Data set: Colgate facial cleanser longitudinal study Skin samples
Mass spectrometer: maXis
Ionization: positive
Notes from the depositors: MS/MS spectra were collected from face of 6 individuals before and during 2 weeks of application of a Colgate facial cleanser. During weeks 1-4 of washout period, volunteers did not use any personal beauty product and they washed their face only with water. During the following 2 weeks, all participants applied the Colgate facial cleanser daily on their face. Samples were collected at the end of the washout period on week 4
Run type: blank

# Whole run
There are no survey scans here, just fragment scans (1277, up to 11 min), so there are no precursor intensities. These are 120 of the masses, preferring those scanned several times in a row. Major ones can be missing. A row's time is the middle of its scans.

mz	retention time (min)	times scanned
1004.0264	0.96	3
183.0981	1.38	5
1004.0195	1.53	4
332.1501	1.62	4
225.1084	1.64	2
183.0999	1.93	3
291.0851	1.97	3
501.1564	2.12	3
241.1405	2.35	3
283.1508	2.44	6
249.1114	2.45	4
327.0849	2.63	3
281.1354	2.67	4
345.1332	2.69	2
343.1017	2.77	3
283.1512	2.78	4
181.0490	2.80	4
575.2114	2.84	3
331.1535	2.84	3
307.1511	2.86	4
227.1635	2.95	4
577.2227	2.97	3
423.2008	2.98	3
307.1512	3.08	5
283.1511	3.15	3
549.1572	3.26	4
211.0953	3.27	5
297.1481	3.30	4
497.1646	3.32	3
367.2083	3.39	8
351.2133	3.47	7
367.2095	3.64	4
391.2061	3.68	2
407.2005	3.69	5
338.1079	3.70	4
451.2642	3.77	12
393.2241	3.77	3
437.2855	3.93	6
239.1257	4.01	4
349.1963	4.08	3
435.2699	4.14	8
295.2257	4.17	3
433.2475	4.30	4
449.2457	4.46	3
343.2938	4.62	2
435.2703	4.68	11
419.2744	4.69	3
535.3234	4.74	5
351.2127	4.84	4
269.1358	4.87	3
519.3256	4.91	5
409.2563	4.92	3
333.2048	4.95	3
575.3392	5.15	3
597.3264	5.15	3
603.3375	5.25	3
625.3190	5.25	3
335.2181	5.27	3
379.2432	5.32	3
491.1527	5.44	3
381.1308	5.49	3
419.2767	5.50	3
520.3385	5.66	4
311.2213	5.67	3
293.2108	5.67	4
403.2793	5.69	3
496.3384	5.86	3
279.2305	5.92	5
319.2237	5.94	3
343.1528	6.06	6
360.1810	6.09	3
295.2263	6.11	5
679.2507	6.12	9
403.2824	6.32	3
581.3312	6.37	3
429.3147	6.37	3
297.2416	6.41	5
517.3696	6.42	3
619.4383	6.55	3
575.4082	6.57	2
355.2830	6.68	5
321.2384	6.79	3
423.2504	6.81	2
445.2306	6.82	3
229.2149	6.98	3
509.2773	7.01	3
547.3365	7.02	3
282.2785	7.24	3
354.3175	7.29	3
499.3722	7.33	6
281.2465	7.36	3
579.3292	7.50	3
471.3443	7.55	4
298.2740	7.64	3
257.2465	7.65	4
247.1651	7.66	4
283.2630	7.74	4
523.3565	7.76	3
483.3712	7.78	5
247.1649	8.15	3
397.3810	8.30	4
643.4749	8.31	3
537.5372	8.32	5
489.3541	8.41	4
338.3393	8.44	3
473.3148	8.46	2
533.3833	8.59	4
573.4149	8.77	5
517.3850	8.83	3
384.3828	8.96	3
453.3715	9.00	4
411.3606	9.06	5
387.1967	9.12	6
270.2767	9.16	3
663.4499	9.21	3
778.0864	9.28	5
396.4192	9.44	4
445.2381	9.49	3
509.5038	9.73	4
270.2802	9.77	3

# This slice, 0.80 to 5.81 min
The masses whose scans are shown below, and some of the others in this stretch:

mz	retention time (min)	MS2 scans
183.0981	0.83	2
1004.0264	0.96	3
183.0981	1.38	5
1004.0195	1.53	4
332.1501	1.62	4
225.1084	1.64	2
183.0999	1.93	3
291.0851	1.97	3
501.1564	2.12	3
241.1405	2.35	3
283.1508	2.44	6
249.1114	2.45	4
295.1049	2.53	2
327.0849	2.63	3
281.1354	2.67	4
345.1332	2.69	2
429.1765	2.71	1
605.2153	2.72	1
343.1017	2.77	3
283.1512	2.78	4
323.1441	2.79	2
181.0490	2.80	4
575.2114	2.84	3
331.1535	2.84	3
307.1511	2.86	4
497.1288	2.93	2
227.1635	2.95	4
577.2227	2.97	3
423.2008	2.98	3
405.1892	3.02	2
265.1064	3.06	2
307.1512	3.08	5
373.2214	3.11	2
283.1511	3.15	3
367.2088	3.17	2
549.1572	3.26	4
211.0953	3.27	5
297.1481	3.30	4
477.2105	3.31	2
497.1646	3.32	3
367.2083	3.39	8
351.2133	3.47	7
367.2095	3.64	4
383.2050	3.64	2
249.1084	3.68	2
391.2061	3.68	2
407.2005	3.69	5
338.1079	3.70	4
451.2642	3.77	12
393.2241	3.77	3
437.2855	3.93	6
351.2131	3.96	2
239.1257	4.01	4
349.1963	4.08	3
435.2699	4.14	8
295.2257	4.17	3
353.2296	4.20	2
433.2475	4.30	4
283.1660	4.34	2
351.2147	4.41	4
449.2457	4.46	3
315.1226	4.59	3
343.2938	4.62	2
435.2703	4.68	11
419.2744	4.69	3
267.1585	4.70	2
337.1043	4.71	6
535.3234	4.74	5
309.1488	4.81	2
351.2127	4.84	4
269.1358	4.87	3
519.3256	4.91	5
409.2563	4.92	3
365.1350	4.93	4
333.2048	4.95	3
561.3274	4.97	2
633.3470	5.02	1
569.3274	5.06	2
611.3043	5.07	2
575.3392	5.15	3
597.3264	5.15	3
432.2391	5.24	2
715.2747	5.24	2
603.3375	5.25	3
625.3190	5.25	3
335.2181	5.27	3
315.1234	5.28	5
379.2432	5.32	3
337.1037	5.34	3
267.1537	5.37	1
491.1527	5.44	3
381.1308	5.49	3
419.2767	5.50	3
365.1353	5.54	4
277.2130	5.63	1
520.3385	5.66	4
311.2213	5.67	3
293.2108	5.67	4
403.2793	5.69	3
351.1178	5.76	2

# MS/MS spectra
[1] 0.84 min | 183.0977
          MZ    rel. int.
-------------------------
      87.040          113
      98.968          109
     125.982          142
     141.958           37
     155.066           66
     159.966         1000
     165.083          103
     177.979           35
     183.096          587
Reads as inorganic or metal-containing ion. This scan alone may not settle the call.

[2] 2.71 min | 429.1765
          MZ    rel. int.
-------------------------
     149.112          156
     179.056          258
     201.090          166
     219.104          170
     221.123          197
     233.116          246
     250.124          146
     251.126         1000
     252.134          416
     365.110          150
Candidate ion formulas, none certain: C21H25N4O6+, score 0.29.

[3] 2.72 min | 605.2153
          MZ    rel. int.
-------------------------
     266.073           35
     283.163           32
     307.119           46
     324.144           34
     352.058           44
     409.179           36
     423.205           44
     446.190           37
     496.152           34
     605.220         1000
[M+Na]+ of C28H38O13; a weak lead is Lyoniresinol 9'-glucoside, COc1cc(C2c3c(cc(OC)c(O)c3OC)CC(CO)C2COC2OC(CO)C(O)C(O)C2O)cc(OC)c1O or something close to it. This scan alone may not settle the call.
Peaks: 307.119 C16H19O6+; 605.220 C28H38NaO13+ precursor

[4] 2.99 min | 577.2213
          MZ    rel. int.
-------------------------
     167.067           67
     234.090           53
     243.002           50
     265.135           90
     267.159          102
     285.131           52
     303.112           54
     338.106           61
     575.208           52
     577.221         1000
Best ion formula, uncertain: C27H38NaO12+. This scan alone may not settle the call.
Peaks: 167.067 C7H12NaO3+; 267.159 C15H23O4+; 577.221 C27H38NaO12+ precursor
Possible structures for C27H38O12 [M+Na]+ (probability): Ssioriside, COc1cc(CC(CO)C(COC2OCC(O)C(O)C2O)Cc2cc(OC)c(O)c(OC)c2)cc(OC)c1O (27%); none of these (73%)

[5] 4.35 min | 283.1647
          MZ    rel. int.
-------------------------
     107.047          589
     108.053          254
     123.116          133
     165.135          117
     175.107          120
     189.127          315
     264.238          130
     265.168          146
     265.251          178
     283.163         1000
Fragments with one fitting formula: 123.116 C9H15+.

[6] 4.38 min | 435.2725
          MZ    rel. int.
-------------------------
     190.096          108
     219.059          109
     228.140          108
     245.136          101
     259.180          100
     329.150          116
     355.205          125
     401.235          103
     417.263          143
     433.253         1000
Best ion formula, uncertain: C25H39O6+. This scan alone may not settle the call. Much of the strong signal is not assigned to this ion.

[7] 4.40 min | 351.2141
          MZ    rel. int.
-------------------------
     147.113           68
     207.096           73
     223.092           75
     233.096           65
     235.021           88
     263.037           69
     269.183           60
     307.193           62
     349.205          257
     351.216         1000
The ion is C20H31O5+. This scan alone may not settle the call.

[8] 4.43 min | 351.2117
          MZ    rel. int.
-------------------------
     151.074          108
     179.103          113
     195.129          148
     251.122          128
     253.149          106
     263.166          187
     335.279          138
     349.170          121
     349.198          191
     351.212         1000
Best ion formula, uncertain: C18H32NaO5+. This ion alone may not settle the call.

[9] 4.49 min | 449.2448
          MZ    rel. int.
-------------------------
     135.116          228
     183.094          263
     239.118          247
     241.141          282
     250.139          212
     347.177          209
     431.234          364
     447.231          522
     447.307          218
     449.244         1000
Losses from the precursor: H2O to 431.234. Fragments with one fitting formula: 135.116 C10H15+.

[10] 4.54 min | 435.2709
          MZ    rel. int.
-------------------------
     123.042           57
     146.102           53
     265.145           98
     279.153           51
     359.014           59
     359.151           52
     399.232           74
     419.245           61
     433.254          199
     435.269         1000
Best ion formula, uncertain: C25H39O6+. This scan alone may not settle the call.

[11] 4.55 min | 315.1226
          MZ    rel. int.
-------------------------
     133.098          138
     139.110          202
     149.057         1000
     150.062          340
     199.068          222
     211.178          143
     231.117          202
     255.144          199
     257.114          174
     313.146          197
Best ion formula, uncertain: C18H19O5+. This scan alone may not settle the call. Much of the strong signal is not assigned to this ion.

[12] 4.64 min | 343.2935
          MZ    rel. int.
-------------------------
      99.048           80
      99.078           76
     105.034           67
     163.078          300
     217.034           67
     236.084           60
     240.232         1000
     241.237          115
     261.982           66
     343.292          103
Best ion formula, uncertain: C19H39N2O3+. This scan alone may not settle the call.
Peaks: 105.034 C7H5O+; 240.232 C15H30NO+; 343.292 C19H39N2O3+ precursor

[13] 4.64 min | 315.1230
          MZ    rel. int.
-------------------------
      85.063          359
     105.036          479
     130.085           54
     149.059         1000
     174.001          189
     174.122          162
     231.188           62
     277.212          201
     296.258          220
[M+H]+ of C18H18O5, probably Diethylene glycol dibenzoate, O=C(OCCOCCOC(=O)c1ccccc1)c1ccccc1. Much of the strong signal is not assigned to this ion.

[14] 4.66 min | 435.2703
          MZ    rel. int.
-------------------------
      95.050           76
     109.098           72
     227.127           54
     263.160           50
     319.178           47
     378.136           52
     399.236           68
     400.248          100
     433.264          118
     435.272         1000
Best ion formula, uncertain: C25H39O6+. This scan alone may not settle the call.

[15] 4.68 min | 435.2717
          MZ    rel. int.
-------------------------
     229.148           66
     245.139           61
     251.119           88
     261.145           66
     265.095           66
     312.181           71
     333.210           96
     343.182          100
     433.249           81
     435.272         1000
Best ion formula, uncertain: C25H39O6+. This scan alone may not settle the call.

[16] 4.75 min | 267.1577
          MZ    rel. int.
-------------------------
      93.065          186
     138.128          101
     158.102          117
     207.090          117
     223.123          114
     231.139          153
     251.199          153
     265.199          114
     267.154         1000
Best ion formula, uncertain: C13H24NaO4+. This scan alone may not settle the call.

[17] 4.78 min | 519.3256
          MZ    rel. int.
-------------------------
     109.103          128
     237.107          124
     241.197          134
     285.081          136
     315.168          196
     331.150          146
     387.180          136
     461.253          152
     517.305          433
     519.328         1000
Best ion formula, uncertain: C28H48NaO7+. This scan alone may not settle the call. Much of the strong signal is not assigned to this ion.

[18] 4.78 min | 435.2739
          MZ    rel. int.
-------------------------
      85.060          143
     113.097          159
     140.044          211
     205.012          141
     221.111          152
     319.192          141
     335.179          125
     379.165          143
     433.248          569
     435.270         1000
Fragments with one fitting formula: 140.044 C5H6N3O2+, 113.097 C7H13O+.

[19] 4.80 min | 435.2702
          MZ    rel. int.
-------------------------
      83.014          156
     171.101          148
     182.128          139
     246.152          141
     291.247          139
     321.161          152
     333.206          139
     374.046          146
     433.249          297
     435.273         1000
Fragments with one fitting formula: 83.014 C4H3O2+.

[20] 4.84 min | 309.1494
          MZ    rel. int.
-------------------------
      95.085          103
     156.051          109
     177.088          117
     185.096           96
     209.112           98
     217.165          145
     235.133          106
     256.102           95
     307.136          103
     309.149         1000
Best ion formula, uncertain: C20H21O3+. This scan alone may not settle the call.

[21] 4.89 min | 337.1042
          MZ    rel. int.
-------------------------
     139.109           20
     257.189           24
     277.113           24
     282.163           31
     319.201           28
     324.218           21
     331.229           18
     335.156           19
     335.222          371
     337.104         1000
Best ion formula, uncertain: C18H18NaO5+. This ion alone may not settle the call.

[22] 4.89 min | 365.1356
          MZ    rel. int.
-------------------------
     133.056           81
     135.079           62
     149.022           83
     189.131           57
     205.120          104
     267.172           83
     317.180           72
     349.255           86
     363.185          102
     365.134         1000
Best ion formula, uncertain: C20H22NaO5+. This ion alone may not settle the call.

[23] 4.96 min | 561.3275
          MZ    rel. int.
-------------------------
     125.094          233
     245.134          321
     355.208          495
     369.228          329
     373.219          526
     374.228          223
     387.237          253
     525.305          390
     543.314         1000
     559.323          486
The ion is C28H49O11+. This scan alone may not settle the call.

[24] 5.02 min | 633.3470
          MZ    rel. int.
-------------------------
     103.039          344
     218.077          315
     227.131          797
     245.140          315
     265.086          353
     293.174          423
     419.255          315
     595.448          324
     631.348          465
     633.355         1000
Fragments with one fitting formula: 103.039 C4H7O3+.

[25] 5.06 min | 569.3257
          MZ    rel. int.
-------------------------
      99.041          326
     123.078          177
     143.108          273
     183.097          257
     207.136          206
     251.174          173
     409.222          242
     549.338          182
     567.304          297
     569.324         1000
Best ion formula, uncertain: C28H50NaO10+. This ion alone may not settle the call.

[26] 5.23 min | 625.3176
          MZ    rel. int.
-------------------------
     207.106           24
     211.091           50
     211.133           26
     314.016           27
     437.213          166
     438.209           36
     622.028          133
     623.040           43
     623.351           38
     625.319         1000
Best ion formula, uncertain: C30H50NaO12+. This scan alone may not settle the call.

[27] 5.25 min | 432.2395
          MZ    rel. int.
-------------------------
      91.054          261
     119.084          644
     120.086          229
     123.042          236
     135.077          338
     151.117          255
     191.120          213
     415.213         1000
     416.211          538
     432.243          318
The ion is C24H34NO6+. This scan alone may not settle the call. Much of the strong signal is not assigned to this ion.

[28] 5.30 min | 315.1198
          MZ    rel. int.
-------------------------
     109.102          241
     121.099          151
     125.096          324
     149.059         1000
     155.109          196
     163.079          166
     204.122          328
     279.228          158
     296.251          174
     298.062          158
Tentatively Diethylene glycol dibenzoate, O=C(OCCOCCOC(=O)c1ccccc1)c1ccccc1 (C18H18O5, [M+H]+). This scan alone may not settle the call.
Peaks: 109.102 C8H13+; 125.096 C8H13O+; 149.059 C9H9O2+
Possible structures for C18H18O5 [M+H]+ (probability): Diethylene glycol dibenzoate, O=C(OCCOCCOC(=O)c1ccccc1)c1ccccc1 (70%); none of these (30%)

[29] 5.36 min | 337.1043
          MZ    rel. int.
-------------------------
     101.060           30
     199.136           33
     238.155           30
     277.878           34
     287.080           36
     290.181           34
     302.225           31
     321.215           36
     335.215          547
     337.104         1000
Best ion formula, uncertain: C18H18NaO5+. This ion alone may not settle the call.

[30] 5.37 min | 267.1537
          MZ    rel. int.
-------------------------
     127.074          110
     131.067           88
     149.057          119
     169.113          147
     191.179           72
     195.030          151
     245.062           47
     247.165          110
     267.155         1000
Best ion formula, uncertain: C13H24NaO4+. This scan alone may not settle the call.

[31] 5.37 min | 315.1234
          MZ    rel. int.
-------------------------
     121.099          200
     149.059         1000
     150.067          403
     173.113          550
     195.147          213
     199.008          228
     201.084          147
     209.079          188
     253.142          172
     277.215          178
Best ion formula, uncertain: C18H19O5+. This scan alone may not settle the call.

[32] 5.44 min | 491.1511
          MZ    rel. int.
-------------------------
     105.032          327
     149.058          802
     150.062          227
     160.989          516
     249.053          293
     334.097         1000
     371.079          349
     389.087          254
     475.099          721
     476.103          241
Best ion formula, uncertain: C24H27O11+. This scan alone may not settle the call. Much of the strong signal is not assigned to this ion.

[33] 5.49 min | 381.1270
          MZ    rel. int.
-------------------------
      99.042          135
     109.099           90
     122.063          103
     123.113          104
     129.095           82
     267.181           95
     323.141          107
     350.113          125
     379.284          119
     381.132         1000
Best ion formula, uncertain: C20H22NaO6+. This scan alone may not settle the call.

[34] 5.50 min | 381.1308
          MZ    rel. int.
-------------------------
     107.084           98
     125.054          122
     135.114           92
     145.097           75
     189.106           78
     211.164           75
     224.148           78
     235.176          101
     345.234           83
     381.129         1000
Best ion formula, uncertain: C20H22NaO6+. This scan alone may not settle the call.

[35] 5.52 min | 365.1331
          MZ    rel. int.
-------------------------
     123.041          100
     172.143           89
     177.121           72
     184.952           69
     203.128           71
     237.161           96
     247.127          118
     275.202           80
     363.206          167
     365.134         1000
Best ion formula, uncertain: C20H22NaO5+. This ion alone may not settle the call.

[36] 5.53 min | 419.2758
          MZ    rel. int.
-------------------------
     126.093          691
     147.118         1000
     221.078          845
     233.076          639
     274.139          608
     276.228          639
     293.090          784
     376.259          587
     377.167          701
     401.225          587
Best ion formula, uncertain: C25H39O5+. This scan alone may not settle the call. Much of the strong signal is not assigned to this ion.

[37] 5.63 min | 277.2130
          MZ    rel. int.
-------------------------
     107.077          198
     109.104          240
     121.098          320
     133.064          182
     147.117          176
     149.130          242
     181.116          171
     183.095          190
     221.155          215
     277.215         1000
Best ion formula, uncertain: C16H30NaO2+. This ion alone may not settle the call.

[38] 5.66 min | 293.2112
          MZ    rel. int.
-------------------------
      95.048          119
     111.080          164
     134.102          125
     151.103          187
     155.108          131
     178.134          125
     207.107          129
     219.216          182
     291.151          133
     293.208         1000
The ion is C18H29O3+. This scan alone may not settle the call.

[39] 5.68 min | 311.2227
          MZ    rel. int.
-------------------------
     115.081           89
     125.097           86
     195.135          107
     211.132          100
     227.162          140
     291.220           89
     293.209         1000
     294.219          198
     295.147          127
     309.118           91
Ion C18H31O4+, likely [M+H]+ of C18H30O4; structure open.
Peaks: 125.097 C8H13O+; 211.132 C12H19O3+; 293.209 C18H29O3+ loss of H2O

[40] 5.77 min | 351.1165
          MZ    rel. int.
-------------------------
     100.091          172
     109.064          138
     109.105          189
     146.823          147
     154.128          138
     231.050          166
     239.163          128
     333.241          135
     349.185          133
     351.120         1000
Best ion formula, uncertain: C19H20NaO5+. This ion alone may not settle the call.

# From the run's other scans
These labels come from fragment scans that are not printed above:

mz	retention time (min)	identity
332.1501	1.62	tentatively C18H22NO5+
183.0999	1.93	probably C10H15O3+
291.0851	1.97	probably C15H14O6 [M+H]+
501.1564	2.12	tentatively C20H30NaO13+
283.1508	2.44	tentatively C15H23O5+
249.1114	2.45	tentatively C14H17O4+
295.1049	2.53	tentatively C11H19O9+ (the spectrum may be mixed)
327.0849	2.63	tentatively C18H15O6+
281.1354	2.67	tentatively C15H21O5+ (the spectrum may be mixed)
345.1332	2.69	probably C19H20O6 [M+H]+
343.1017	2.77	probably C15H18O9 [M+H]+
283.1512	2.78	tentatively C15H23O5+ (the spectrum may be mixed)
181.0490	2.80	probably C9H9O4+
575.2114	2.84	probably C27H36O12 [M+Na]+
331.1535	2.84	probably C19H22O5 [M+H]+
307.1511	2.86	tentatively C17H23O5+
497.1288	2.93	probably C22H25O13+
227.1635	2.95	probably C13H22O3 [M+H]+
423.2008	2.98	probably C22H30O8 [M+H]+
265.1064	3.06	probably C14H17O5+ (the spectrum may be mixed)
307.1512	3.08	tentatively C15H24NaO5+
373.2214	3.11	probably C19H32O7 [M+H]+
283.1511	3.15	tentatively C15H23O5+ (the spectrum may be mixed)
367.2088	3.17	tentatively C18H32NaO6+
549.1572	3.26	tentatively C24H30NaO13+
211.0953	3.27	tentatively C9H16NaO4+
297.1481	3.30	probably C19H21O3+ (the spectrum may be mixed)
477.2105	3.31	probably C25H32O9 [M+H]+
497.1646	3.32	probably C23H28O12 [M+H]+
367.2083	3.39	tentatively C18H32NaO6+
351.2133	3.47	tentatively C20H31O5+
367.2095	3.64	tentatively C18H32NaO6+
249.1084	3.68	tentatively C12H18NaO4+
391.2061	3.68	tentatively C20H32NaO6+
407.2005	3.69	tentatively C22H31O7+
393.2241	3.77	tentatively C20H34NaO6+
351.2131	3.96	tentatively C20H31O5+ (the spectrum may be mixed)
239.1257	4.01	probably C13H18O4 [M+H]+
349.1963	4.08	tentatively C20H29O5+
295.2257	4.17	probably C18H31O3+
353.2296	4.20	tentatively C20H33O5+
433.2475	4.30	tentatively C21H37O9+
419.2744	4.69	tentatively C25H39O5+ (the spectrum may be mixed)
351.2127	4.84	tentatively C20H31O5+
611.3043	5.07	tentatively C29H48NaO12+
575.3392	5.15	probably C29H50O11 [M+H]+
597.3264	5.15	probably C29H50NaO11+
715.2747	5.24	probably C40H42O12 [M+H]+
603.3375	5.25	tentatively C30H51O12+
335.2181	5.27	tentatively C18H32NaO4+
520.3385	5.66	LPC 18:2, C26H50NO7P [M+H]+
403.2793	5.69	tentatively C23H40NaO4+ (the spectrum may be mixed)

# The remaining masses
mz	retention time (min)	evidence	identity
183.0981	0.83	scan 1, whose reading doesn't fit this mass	unlabelled
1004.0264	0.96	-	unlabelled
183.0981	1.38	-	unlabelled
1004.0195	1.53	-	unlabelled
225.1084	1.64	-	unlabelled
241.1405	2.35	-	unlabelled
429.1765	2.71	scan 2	unlabelled
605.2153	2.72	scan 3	tentatively Lyoniresinol 9'-glucoside or an isomer, C28H38O13 [M+Na]+
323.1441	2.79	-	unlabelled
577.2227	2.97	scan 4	tentatively C27H38NaO12+
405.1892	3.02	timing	probably [M+H-H2O]+ of the molecule that gives 423.2008 (C22H30O8)
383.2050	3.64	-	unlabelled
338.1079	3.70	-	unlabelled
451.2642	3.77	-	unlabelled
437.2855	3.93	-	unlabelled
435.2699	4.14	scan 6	tentatively C25H39O6+ (the spectrum may be mixed)
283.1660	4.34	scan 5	unlabelled
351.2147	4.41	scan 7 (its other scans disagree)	probably C20H31O5+
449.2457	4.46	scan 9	unlabelled
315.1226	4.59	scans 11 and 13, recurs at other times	likely Diethylene glycol dibenzoate, C18H18O5 [M+H]+ (the spectrum may be mixed), usually a lab contaminant (perhaps background, or a peak's tail)
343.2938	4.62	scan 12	tentatively C19H39N2O3+
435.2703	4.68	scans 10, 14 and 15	tentatively C25H39O6+
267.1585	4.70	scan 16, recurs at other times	tentatively C13H24NaO4+ (perhaps background, or a peak's tail)
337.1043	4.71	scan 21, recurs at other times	tentatively C18H18NaO5+ (perhaps background, or a peak's tail)
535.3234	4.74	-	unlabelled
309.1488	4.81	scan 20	tentatively C20H21O3+
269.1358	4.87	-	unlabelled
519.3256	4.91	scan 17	tentatively C28H48NaO7+ (the spectrum may be mixed)
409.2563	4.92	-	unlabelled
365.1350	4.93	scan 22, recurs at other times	tentatively C20H22NaO5+ (perhaps background, or a peak's tail)
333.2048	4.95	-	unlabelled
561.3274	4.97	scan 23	probably C28H49O11+
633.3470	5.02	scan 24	unlabelled
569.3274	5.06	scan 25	tentatively C28H50NaO10+
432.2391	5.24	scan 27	probably C24H34NO6+ (the spectrum may be mixed)
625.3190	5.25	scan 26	tentatively C30H50NaO12+
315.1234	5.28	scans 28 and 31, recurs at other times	tentatively Diethylene glycol dibenzoate, C18H18O5 [M+H]+, usually a lab contaminant (perhaps background, or a peak's tail)
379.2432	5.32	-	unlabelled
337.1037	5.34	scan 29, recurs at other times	tentatively C18H18NaO5+ (perhaps background, or a peak's tail)
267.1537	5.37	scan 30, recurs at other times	tentatively C13H24NaO4+ (perhaps background, or a peak's tail)
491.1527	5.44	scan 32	tentatively C24H27O11+ (the spectrum may be mixed)
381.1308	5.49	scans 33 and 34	tentatively C20H22NaO6+
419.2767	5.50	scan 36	tentatively C25H39O5+ (the spectrum may be mixed)
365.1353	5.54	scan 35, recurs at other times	tentatively C20H22NaO5+ (perhaps background, or a peak's tail)
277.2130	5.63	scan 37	tentatively C16H30NaO2+
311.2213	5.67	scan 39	probably C18H30O4 [M+H]+
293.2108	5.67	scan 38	probably C18H29O3+
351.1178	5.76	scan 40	tentatively C19H20NaO5+

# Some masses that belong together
- At 2.98 min, 2 masses probably come from one molecule, C22H30O8: 423.2008 [M+H]+ and 405.1892 [M+H-H2O]+.